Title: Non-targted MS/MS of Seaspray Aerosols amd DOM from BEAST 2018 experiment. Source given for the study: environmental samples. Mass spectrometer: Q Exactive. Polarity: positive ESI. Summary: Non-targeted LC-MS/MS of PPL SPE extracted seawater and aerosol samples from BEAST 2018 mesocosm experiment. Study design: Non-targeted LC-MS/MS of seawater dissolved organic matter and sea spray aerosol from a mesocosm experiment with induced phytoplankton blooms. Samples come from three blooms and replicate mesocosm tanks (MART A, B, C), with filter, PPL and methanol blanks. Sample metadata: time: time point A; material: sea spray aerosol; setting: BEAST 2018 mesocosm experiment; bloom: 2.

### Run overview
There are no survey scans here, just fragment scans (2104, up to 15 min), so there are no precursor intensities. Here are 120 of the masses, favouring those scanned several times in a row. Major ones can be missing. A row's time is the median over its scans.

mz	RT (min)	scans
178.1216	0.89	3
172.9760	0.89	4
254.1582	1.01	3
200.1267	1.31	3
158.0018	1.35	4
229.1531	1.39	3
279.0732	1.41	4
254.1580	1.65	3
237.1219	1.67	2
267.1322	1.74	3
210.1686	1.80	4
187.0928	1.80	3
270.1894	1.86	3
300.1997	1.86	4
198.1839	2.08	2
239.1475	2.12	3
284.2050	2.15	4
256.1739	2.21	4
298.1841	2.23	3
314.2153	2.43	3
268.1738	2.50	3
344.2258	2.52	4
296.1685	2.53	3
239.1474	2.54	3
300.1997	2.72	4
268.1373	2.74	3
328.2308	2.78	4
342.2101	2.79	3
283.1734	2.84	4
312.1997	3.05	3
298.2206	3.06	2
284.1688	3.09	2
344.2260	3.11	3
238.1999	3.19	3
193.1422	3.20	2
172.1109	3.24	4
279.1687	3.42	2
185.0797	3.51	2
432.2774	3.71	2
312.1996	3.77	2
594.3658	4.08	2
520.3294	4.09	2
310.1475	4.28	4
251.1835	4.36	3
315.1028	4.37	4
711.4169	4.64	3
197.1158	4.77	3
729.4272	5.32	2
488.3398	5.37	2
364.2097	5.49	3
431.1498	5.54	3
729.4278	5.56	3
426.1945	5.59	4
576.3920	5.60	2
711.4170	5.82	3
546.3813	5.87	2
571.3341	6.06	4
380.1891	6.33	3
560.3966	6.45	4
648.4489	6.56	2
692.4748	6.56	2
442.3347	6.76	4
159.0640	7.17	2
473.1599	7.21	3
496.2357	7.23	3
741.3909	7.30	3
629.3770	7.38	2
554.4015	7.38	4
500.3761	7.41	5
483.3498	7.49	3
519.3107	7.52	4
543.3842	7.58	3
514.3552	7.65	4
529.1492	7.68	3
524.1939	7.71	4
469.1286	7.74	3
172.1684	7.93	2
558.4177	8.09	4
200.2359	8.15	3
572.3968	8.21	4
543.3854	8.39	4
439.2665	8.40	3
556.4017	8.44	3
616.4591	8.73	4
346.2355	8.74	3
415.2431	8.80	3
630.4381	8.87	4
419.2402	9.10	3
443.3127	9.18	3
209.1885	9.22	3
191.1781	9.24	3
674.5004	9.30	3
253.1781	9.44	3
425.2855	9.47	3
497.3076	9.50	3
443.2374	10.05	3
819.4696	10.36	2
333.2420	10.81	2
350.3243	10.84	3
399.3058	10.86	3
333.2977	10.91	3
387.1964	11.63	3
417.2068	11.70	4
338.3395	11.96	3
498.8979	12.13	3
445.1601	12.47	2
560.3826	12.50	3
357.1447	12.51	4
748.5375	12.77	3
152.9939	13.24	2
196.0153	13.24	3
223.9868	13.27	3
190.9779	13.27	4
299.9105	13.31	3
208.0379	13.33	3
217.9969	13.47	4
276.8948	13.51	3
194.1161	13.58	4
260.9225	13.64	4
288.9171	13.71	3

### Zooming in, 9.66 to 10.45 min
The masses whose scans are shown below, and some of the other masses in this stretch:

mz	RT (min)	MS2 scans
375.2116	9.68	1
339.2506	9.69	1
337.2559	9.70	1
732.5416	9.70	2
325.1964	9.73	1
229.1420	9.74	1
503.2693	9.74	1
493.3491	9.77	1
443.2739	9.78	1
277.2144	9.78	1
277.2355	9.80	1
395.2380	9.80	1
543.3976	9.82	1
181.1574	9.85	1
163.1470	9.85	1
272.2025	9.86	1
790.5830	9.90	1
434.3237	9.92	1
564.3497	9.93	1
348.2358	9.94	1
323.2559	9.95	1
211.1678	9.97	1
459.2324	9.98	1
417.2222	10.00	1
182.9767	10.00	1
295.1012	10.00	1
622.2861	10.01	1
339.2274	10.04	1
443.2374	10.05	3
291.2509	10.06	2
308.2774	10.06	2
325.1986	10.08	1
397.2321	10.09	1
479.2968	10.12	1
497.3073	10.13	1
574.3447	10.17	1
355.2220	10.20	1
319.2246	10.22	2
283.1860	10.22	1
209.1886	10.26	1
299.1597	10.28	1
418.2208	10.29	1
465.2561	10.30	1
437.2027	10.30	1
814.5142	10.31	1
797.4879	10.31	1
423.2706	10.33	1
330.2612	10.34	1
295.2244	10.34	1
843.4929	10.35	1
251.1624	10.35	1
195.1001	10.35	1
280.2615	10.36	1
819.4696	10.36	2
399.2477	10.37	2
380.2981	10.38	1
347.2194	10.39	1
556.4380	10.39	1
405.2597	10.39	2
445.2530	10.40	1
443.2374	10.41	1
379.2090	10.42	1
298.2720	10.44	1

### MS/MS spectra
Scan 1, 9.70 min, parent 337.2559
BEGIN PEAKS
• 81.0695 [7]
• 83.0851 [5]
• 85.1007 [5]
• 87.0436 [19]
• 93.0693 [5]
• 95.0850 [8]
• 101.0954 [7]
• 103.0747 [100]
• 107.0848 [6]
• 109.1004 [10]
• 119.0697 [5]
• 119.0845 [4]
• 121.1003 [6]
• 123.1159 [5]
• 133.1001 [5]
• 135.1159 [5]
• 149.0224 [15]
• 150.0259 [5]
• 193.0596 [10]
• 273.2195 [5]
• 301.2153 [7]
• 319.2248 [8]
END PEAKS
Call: Tentative formulas, best first: C17H37O6+ 0.51. If right, neutral C17H36O6, [M+H]+. Assuming C17H37O6+: peaks explained: 135.1159 C10H15+, 133.1001 C10H13+, 123.1159 C9H15+, 121.1003 C9H13+, 119.0845 C9H11+, 119.0697 C5H11O3+, 109.1004 C8H13+, 107.0848 C8H11+, 103.0747 C5H11O2+, 101.0954 C6H13O+, 95.0850 C7H11+, 93.0693 C7H9+, 87.0436 C4H7O2+, 85.1007 C6H13+, 83.0851 C6H11+, 81.0695 C6H9+.

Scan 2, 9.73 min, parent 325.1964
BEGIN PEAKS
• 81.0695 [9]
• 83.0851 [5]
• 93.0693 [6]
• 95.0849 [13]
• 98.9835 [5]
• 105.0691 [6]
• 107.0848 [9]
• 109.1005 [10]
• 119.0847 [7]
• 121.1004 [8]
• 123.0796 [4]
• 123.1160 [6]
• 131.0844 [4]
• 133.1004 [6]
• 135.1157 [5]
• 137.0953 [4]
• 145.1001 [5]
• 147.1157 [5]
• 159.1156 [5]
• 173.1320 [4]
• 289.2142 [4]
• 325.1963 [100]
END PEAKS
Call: C16H30NaO5+; most likely C16H30O5 as [M+Na]+. No structure assigned. This scan alone may not settle the call. (p = 0.88).
Peak assignments: 325.1963 C16H30NaO5+ precursor; 173.1320 C13H17+; 159.1156 C12H15+; 147.1157 C11H15+; 145.1001 C11H13+; 137.0953 C9H13O+; 135.1157 C10H15+; 133.1004 C10H13+; 131.0844 C10H11+; 123.1160 C9H15+; 123.0796 C8H11O+; 121.1004 C9H13+; 119.0847 C9H11+; 109.1005 C8H13+; 107.0848 C8H11+; 105.0691 C8H9+; 95.0849 C7H11+; 93.0693 C7H9+; 83.0851 C6H11+; 81.0695 C6H9+

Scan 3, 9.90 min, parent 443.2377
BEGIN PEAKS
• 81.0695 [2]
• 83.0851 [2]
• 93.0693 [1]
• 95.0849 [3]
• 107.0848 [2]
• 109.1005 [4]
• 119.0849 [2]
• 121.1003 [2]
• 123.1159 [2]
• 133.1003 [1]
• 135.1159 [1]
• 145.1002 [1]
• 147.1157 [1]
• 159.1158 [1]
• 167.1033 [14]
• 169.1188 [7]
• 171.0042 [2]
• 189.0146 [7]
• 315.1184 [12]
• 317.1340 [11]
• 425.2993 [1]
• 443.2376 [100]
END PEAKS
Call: C24H36NaO6+; most likely C24H36O6 as [M+Na]+. No structure assigned. (p = 0.99).
Peak assignments: 443.2376 C24H36NaO6+ precursor; 317.1340 C16H22NaO5+; 315.1184 C16H20NaO5+; 189.0146 C8H6NaO4+; 169.1188 C8H18NaO2+; 167.1033 C8H16NaO2+; 159.1158 C12H15+; 147.1157 C11H15+; 145.1002 C11H13+; 135.1159 C10H15+; 133.1003 C10H13+; 123.1159 C9H15+; 121.1003 C9H13+; 119.0849 C9H11+; 109.1005 C8H13+; 107.0848 C8H11+; 95.0849 C7H11+; 93.0693 C7H9+; 83.0851 C6H11+; 81.0695 C6H9+

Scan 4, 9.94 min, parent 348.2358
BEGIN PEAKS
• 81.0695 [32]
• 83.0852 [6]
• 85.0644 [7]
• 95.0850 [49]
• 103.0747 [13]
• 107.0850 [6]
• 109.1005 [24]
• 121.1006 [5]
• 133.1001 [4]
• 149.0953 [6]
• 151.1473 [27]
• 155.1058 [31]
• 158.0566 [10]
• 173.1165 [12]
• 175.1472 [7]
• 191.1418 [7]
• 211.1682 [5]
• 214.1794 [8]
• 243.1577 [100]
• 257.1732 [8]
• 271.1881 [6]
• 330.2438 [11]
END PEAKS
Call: C17H34NO6+; most likely C17H30O6 as [M+NH4]+. No structure assigned. (p = 0.81).
Peak assignments: 271.1881 C15H27O4+ (C2H7NO2 lost); 257.1732 C14H25O4+ (C3H9NO2 lost); 243.1577 C13H23O4+; 214.1794 C12H24NO2+; 211.1682 C13H23O2+; 191.1418 C13H19O+; 175.1472 C13H19+; 173.1165 C9H17O3+; 155.1058 C9H15O2+; 151.1473 C11H19+; 149.0953 C10H13O+; 133.1001 C10H13+; 121.1006 C9H13+; 109.1005 C8H13+; 107.0850 C8H11+; 103.0747 C5H11O2+; 95.0850 C7H11+; 85.0644 C5H9O+; 83.0852 C6H11+; 81.0695 C6H9+

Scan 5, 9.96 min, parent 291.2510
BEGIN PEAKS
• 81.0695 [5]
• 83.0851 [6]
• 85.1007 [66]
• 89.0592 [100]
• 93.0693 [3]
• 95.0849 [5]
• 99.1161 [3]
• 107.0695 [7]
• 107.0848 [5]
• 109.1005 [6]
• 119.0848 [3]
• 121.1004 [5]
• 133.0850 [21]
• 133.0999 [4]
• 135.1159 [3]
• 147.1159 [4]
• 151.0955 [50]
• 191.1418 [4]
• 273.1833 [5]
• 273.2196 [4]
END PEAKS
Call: C16H35O4+; most likely C16H34O4 as [M+H]+. No structure assigned. (p = 0.96). Likely class: Organooxygen compounds.
Peak assignments: 151.0955 C6H15O4+; 121.1004 C9H13+; 109.1005 C8H13+; 107.0848 C8H11+; 107.0695 C4H11O3+; 95.0849 C7H11+; 85.1007 C6H13+; 83.0851 C6H11+; 81.0695 C6H9+

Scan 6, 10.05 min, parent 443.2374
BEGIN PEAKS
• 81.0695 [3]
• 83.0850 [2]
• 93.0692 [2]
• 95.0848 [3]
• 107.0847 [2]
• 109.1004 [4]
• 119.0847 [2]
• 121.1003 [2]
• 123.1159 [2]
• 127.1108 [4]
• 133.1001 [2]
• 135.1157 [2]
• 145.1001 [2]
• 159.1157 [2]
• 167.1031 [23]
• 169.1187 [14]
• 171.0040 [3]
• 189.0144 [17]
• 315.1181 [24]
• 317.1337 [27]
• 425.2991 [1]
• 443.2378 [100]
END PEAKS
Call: C24H36NaO6+; most likely C24H36O6 as [M+Na]+. No structure assigned. (p = 0.99).
Peak assignments: 443.2378 C24H36NaO6+ precursor; 317.1337 C16H22NaO5+; 315.1181 C16H20NaO5+; 189.0144 C8H6NaO4+; 169.1187 C8H18NaO2+; 167.1031 C8H16NaO2+; 159.1157 C12H15+; 145.1001 C11H13+; 135.1157 C10H15+; 133.1001 C10H13+; 127.1108 C8H15O+; 123.1159 C9H15+; 121.1003 C9H13+; 119.0847 C9H11+; 109.1004 C8H13+; 107.0847 C8H11+; 95.0848 C7H11+; 93.0692 C7H9+; 83.0850 C6H11+; 81.0695 C6H9+

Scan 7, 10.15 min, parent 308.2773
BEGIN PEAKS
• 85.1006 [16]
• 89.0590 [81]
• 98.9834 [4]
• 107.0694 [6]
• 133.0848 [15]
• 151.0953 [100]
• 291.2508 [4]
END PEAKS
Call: Appears at about the same time as scan 5, and the two masses fit one molecule, C16H34O4, as [M+H]+ there and [M+NH4]+ here. Tentatively 2-[2-(2-decoxyethoxy)ethoxy]ethanol, CCCCCCCCCCOCCOCCOCCO or a related isomer (C16H34O4, [M+NH4]+). (p = 0.56).
Peak assignments: 151.0953 C6H15O4+; 107.0694 C4H11O3+; 85.1006 C6H13+

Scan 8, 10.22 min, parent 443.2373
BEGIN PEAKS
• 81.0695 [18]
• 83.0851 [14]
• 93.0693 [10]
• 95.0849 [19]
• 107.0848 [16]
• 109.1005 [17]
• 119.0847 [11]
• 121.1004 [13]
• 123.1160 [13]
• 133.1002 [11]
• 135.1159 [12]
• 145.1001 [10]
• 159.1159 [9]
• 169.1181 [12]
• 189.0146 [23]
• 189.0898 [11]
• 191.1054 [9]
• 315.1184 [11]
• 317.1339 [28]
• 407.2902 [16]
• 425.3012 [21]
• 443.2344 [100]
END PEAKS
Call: Fragments with one fitting formula: 159.1159 C12H15+, 145.1001 C11H13+, 135.1159 C10H15+, 133.1002 C10H13+, 123.1160 C9H15+, 121.1004 C9H13+, 119.0847 C9H11+, 109.1005 C8H13+, 107.0848 C8H11+, 95.0849 C7H11+, 93.0693 C7H9+, 83.0851 C6H11+, 81.0695 C6H9+.

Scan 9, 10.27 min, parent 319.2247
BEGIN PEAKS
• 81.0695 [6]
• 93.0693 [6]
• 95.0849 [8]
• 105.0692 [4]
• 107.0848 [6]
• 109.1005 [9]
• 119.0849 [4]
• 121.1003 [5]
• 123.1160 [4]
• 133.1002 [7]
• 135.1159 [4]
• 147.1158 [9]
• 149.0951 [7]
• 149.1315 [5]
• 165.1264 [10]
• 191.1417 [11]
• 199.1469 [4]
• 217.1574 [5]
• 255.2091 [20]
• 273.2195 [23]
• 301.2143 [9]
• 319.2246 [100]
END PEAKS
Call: Composition C20H31O3+; not identified further. (p = 1.00). Likely class: Prenol lipids.
Peak assignments: 319.2246 C20H31O3+ precursor; 301.2143 C20H29O2+ (H2O lost); 273.2195 C19H29O+ (CH2O2 lost); 255.2091 C19H27+ (CH2O2 + H2O lost); 217.1574 C15H21O+; 199.1469 C15H19+; 191.1417 C13H19O+; 165.1264 C11H17O+; 149.1315 C11H17+; 149.0951 C10H13O+; 147.1158 C11H15+; 135.1159 C10H15+; 133.1002 C10H13+; 123.1160 C9H15+; 121.1003 C9H13+; 119.0849 C9H11+; 109.1005 C8H13+; 107.0848 C8H11+; 105.0692 C8H9+; 95.0849 C7H11+; 93.0693 C7H9+; 81.0695 C6H9+

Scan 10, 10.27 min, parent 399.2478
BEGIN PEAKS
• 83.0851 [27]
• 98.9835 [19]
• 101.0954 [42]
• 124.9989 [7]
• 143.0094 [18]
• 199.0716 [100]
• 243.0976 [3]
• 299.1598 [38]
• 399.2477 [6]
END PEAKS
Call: [M+H]+ of Tri(butoxyethyl)phosphate (C18H39O7P); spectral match. CCCCOCCOP(=O)(OCCOCCCC)OCCOCCCC.
Peak assignments: 399.2477 C18H40O7P+ precursor; 299.1598 C12H28O6P+ (piece *OP(=O)(OCCOCCCC)OCCOCCCC); 243.0976 C8H20O6P+; 199.0716 C6H16O5P+; 143.0094 C2H8O5P+; 124.9989 C2H6O4P+; 101.0954 C6H13O+ (piece *CCOCCCC); 98.9835 H4O4P+; 83.0851 C6H11+

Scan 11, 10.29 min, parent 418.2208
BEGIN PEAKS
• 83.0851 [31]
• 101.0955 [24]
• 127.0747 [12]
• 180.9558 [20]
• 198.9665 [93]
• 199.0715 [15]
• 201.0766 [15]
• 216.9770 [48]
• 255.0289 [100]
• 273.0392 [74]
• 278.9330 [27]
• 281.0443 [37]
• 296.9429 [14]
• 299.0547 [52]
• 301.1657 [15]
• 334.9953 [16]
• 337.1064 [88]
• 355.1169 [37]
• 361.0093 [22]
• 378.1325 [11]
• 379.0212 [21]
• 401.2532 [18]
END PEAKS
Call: Fragments with one fitting formula: 127.0747 C7H11O2+, 101.0955 C6H13O+, 83.0851 C6H11+.

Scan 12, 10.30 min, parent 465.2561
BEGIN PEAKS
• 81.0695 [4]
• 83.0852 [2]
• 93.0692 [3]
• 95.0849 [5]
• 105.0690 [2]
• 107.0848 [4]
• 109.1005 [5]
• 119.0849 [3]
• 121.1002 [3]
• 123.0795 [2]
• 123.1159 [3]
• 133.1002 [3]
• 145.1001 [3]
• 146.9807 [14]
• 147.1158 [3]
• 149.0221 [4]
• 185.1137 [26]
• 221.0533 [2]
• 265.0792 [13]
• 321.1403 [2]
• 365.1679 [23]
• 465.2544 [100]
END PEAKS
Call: C20H43NaO8P+; most likely C20H43O8P as [M+Na]+. No structure assigned. (p = 0.98). Likely class: Organic phosphoric acids and derivatives.
Peak assignments: 465.2544 C20H43NaO8P+ precursor; 365.1679 C14H31NaO7P+; 265.0792 C8H19NaO6P+; 221.0533 C6H15NaO5P+; 185.1137 C8H18NaO3+; 149.0221 C8H5O3+; 147.1158 C11H15+; 146.9807 C2H5NaO4P+; 145.1001 C11H13+; 133.1002 C10H13+; 123.1159 C9H15+; 123.0795 C8H11O+; 121.1002 C9H13+; 119.0849 C9H11+; 109.1005 C8H13+; 107.0848 C8H11+; 105.0690 C8H9+; 95.0849 C7H11+; 93.0692 C7H9+; 83.0852 C6H11+; 81.0695 C6H9+

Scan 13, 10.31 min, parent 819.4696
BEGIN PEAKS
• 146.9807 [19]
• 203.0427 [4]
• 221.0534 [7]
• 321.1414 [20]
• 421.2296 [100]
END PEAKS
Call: Composition C36H78NaO14P2+; not identified further. (p = 0.99).
Peak assignments: 421.2296 C18H39NaO7P+; 321.1414 C12H27NaO6P+; 221.0534 C6H15NaO5P+

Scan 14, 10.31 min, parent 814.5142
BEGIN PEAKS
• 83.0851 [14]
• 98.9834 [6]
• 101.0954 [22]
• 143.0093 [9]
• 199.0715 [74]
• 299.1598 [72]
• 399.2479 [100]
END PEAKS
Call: [2M+NH4]+ of C18H39O7P, probably Tri(butoxyethyl)phosphate, CCCCOCCOP(=O)(OCCOCCCC)OCCOCCCC. This ion alone may not settle the call. (p = 0.81).
Peak assignments: 399.2479 C18H40O7P+; 299.1598 C12H28O6P+ (piece *OP(=O)(OCCOCCCC)OCCOCCCC); 199.0715 C6H16O5P+; 143.0093 C2H8O5P+; 101.0954 C6H13O+ (piece *CCOCCCC); 98.9834 H4O4P+; 83.0851 C6H11+

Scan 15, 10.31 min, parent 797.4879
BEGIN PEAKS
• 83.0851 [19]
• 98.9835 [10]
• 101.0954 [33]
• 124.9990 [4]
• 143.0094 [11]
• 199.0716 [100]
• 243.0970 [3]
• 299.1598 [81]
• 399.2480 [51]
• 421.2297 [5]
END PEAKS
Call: Appears at about the same time as scan 14, and together they fit one molecule, C18H39O7P, as [2M+NH4]+ there and [2M+H]+ here. The ion is then C36H79O14P2+.
Peak assignments: 399.2480 C18H40O7P+; 299.1598 C12H28O6P+; 199.0716 C6H16O5P+; 143.0094 C2H8O5P+; 101.0954 C6H13O+; 98.9835 H4O4P+; 83.0851 C6H11+

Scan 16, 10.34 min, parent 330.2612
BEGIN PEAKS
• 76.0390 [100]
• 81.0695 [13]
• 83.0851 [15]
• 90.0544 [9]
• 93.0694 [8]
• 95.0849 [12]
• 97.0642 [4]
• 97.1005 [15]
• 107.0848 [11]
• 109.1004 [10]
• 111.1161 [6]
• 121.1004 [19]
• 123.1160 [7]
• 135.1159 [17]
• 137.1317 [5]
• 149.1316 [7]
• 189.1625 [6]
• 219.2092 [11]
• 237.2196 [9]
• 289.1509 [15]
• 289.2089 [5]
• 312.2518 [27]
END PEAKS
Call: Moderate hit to 3-hydroxyhexadecanoyl glycine, C(CCCCCCCCCCCC)C(O)CC(=O)NCC(=O)O; C18H35NO4 as [M+H]+. The formula is firmer than the structure. Chain isomers are possible.
Peak assignments: 312.2518 C18H34NO3+ (H2O lost); 237.2196 C16H29O+ (C2H7NO3 lost); 219.2092 C16H27+; 149.1316 C11H17+; 137.1317 C10H17+; 135.1159 C10H15+; 123.1160 C9H15+; 121.1004 C9H13+; 111.1161 C8H15+; 109.1004 C8H13+; 107.0848 C8H11+; 97.1005 C7H13+; 97.0642 C6H9O+; 95.0849 C7H11+; 93.0694 C7H9+; 83.0851 C6H11+; 81.0695 C6H9+; 76.0390 C2H6NO2+

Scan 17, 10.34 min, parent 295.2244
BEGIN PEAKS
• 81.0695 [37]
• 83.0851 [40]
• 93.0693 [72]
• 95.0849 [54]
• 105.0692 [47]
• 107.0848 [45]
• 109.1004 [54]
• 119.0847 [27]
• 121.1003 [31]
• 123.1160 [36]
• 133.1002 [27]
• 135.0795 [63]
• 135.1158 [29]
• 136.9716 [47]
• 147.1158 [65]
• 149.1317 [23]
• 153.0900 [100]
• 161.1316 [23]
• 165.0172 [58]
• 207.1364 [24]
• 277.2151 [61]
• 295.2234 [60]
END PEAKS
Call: Composition C18H31O3+; not identified further. (p = 1.00).
Peak assignments: 295.2234 C18H31O3+ precursor; 277.2151 C18H29O2+ (H2O lost); 207.1364 C13H19O2+ (C5H12O lost); 161.1316 C12H17+; 153.0900 C9H13O2+; 149.1317 C11H17+; 147.1158 C11H15+; 135.1158 C10H15+; 135.0795 C9H11O+; 133.1002 C10H13+; 123.1160 C9H15+; 121.1003 C9H13+; 119.0847 C9H11+; 109.1004 C8H13+; 107.0848 C8H11+; 105.0692 C8H9+; 95.0849 C7H11+; 93.0693 C7H9+; 83.0851 C6H11+; 81.0695 C6H9+

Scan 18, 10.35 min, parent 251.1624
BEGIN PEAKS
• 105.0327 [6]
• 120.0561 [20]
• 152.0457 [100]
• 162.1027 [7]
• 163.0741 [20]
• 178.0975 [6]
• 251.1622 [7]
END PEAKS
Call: Composition C15H23O3+; not identified further. (p = 0.96).
Peak assignments: 251.1622 C15H23O3+ precursor; 163.0741 C10H11O2+ (C5H12O lost); 152.0457 C8H8O3+•; 120.0561 C8H8O+•; 105.0327 C7H5O+

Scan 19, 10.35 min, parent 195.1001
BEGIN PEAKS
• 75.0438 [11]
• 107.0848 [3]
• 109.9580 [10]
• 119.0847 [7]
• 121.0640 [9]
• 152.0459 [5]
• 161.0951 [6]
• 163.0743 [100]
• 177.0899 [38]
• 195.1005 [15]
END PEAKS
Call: Composition C11H15O3+; not identified further. (p = 1.00).
Peak assignments: 195.1005 C11H15O3+ precursor; 177.0899 C11H13O2+ (H2O lost); 163.0743 C10H11O2+ (CH4O lost); 121.0640 C8H9O+ (C3H6O2 lost); 119.0847 C9H11+ (C2H4O3 lost); 75.0438 C3H7O2+

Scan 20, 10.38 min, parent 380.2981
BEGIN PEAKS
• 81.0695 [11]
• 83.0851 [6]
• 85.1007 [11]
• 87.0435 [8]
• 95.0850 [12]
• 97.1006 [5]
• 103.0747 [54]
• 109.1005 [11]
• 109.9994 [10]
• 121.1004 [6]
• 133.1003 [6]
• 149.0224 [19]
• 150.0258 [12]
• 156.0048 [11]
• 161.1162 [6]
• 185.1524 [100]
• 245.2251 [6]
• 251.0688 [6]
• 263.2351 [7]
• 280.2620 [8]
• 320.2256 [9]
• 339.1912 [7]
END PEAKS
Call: C19H42NO6+; most likely C19H38O6 as [M+NH4]+. No structure assigned. (p = 0.98).
Peak assignments: 280.2620 C18H34NO+; 263.2351 C18H31O+; 245.2251 C18H29+; 185.1524 C11H21O2+; 161.1162 C8H17O3+; 133.1003 C10H13+; 121.1004 C9H13+; 109.1005 C8H13+; 103.0747 C5H11O2+; 97.1006 C7H13+; 95.0850 C7H11+; 87.0435 C4H7O2+; 85.1007 C6H13+; 83.0851 C6H11+; 81.0695 C6H9+

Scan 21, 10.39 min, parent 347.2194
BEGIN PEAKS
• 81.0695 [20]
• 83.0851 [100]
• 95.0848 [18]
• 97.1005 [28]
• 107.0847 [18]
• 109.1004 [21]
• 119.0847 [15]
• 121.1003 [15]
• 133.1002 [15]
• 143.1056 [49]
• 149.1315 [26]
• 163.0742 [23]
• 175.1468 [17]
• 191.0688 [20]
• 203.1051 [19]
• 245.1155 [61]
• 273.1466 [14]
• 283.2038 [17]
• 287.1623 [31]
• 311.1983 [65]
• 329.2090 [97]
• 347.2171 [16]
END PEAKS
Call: Composition C21H31O4+; not identified further. (p = 1.00).
Peak assignments: 347.2171 C21H31O4+ precursor; 329.2090 C21H29O3+ (H2O lost); 311.1983 C21H27O2+ (2 H2O lost); 287.1623 C18H23O3+ (C3H8O lost); 283.2038 C20H27O+ (CH2O2 + H2O lost); 273.1466 C17H21O3+ (C4H10O lost); 245.1155 C15H17O3+; 203.1051 C13H15O2+; 191.0688 C11H11O3+; 175.1468 C13H19+; 163.0742 C10H11O2+; 149.1315 C11H17+; 143.1056 C8H15O2+; 133.1002 C10H13+; 121.1003 C9H13+; 119.0847 C9H11+; 109.1004 C8H13+; 107.0847 C8H11+; 97.1005 C7H13+; 95.0848 C7H11+; 83.0851 C6H11+; 81.0695 C6H9+

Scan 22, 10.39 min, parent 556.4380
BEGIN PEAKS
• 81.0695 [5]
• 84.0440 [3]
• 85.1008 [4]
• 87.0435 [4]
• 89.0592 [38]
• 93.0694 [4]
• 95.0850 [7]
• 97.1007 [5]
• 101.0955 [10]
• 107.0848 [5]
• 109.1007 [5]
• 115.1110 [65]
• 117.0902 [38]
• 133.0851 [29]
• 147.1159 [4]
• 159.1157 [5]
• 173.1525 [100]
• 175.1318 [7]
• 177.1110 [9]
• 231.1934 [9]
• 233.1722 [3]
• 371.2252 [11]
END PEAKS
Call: C28H62NO9+; most likely C28H58O9 as [M+NH4]+. No structure assigned. (p = 0.99).
Peak assignments: 371.2252 C16H35O9+; 231.1934 C13H27O3+; 177.1110 C8H17O4+; 175.1318 C9H19O3+; 173.1525 C10H21O2+; 159.1157 C12H15+; 133.0851 C6H13O3+; 117.0902 C6H13O2+; 115.1110 C7H15O+; 109.1007 C8H13+; 107.0848 C8H11+; 101.0955 C6H13O+; 97.1007 C7H13+; 95.0850 C7H11+; 89.0592 C4H9O2+; 85.1008 C6H13+; 81.0695 C6H9+

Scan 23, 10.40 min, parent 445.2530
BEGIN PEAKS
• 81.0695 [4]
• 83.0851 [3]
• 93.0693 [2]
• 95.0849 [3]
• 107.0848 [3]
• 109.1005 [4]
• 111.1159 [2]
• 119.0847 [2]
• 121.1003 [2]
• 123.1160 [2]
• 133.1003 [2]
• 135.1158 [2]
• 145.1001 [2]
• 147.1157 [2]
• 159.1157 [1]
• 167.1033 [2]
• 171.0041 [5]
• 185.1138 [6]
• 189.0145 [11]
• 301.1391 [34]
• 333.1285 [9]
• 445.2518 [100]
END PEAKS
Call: C24H38NaO6+; most likely C24H38O6 as [M+Na]+. No structure assigned. (p = 0.99).
Peak assignments: 445.2518 C24H38NaO6+ precursor; 333.1285 C16H22NaO6+; 301.1391 C16H22NaO4+; 189.0145 C8H6NaO4+; 185.1138 C8H18NaO3+; 167.1033 C8H16NaO2+; 159.1157 C12H15+; 147.1157 C11H15+; 145.1001 C11H13+; 135.1158 C10H15+; 133.1003 C10H13+; 123.1160 C9H15+; 121.1003 C9H13+; 119.0847 C9H11+; 111.1159 C8H15+; 109.1005 C8H13+; 107.0848 C8H11+; 95.0849 C7H11+; 93.0693 C7H9+; 83.0851 C6H11+; 81.0695 C6H9+

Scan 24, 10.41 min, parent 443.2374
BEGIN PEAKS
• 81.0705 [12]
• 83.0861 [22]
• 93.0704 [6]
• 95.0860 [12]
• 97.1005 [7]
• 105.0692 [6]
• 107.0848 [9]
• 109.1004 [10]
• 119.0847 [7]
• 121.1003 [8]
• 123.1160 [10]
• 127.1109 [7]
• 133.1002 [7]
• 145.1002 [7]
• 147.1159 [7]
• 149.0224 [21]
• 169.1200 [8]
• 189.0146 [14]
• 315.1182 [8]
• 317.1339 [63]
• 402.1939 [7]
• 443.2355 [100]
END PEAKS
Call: C24H36NaO6+; most likely C24H36O6 as [M+Na]+. No structure assigned. (p = 0.95).
Peak assignments: 443.2355 C24H36NaO6+ precursor; 317.1339 C16H22NaO5+; 315.1182 C16H20NaO5+; 189.0146 C8H6NaO4+; 149.0224 C8H5O3+; 147.1159 C11H15+; 145.1002 C11H13+; 133.1002 C10H13+; 127.1109 C8H15O+; 123.1160 C9H15+; 121.1003 C9H13+; 119.0847 C9H11+; 109.1004 C8H13+; 107.0848 C8H11+; 105.0692 C8H9+; 97.1005 C7H13+

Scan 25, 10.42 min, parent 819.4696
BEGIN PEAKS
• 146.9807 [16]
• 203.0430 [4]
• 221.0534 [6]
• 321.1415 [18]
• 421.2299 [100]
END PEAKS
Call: Elutes with scan 14, and together they fit one molecule, C18H39O7P, as [2M+NH4]+ there and [2M+Na]+ here. So this ion is probably C36H78NaO14P2+.
Peak assignments: 421.2299 C18H39NaO7P+; 321.1415 C12H27NaO6P+; 221.0534 C6H15NaO5P+

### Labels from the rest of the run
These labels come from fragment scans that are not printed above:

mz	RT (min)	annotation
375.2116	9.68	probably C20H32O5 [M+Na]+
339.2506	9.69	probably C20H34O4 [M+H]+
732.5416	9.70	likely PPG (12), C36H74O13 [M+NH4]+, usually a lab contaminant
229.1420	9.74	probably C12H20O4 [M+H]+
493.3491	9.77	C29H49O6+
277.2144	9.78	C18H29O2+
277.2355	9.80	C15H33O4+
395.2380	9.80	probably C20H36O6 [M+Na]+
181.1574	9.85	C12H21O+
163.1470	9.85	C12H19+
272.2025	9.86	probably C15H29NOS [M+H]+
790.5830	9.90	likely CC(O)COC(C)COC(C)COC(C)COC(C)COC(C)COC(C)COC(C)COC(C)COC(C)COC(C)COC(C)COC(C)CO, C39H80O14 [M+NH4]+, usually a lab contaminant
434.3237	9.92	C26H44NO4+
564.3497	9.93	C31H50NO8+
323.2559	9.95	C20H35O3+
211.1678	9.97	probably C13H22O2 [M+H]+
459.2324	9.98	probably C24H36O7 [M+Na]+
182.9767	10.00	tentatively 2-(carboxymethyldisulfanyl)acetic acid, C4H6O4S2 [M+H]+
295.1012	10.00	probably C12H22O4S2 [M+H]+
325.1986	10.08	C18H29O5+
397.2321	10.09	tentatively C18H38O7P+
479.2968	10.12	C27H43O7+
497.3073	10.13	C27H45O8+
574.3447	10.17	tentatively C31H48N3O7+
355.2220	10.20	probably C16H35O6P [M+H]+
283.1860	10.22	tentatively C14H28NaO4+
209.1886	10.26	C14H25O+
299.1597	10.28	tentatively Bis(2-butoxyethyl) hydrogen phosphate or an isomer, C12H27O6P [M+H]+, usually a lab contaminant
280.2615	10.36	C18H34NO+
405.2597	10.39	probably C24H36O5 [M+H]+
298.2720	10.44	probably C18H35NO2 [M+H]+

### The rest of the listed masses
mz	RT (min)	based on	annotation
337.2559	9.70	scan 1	unknown
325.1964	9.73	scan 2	probably C16H30O5 [M+Na]+
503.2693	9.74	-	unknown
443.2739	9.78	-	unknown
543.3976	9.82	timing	probably [2M+H]+ of the molecule that gives 272.2025 (C15H29NOS)
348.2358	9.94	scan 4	probably C17H30O6 [M+NH4]+
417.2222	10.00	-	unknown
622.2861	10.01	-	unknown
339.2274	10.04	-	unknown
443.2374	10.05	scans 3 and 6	probably C24H36O6 [M+Na]+
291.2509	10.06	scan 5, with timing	probably [M+H]+ of the molecule that gives 308.2774 (tentatively 2-[2-(2-decoxyethoxy)ethoxy]ethanol or an isomer), usually a lab contaminant
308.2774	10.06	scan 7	tentatively 2-[2-(2-decoxyethoxy)ethoxy]ethanol or an isomer, C16H34O4 [M+NH4]+, usually a lab contaminant
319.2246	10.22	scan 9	C20H31O3+
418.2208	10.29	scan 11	unknown
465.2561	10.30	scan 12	probably C20H43O8P [M+Na]+
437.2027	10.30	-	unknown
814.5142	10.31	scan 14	likely Tri(butoxyethyl)phosphate, C18H39O7P [2M+NH4]+, usually a lab contaminant
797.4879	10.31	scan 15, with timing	probably [2M+H]+ of the molecule that gives 814.5142 (likely Tri(butoxyethyl)phosphate), usually a lab contaminant
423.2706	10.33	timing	probably [M+H]+ of the molecule that gives 445.2530 (C24H38O6)
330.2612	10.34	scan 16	tentatively 3-hydroxyhexadecanoyl glycine or an isomer, C18H35NO4 [M+H]+
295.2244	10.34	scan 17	C18H31O3+
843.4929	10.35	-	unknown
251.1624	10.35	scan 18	C15H23O3+
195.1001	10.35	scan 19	C11H15O3+
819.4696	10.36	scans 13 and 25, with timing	probably [2M+Na]+ of the molecule that gives 814.5142 (likely Tri(butoxyethyl)phosphate), usually a lab contaminant
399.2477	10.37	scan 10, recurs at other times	putatively Tri(butoxyethyl)phosphate, C18H39O7P [M+H]+, usually a lab contaminant (perhaps background, or a peak's tail)
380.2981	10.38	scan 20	probably C19H38O6 [M+NH4]+
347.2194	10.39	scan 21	C21H31O4+
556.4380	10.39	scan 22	probably C28H58O9 [M+NH4]+
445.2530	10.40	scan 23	probably C24H38O6 [M+Na]+
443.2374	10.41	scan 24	probably C24H36O6 [M+Na]+
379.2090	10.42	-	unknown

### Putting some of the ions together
- At 9.86 min, 2 masses probably come from one molecule, C15H29NOS: 272.2025 [M+H]+ and 543.3976 [2M+H]+.
- At 10.06 min, 2 masses probably come from one molecule, tentatively 2-[2-(2-decoxyethoxy)ethoxy]ethanol or an isomer (C16H34O4), usually a lab contaminant: 308.2774 [M+NH4]+ and 291.2509 [M+H]+.
- At 10.31 min, 3 masses probably come from one molecule, likely Tri(butoxyethyl)phosphate (C18H39O7P), usually a lab contaminant: 814.5142 [2M+NH4]+, 797.4879 [2M+H]+ and 819.4696 [2M+Na]+.
- At 10.40 min, 2 masses probably come from one molecule, C24H38O6: 445.2530 [M+Na]+ and 423.2706 [M+H]+.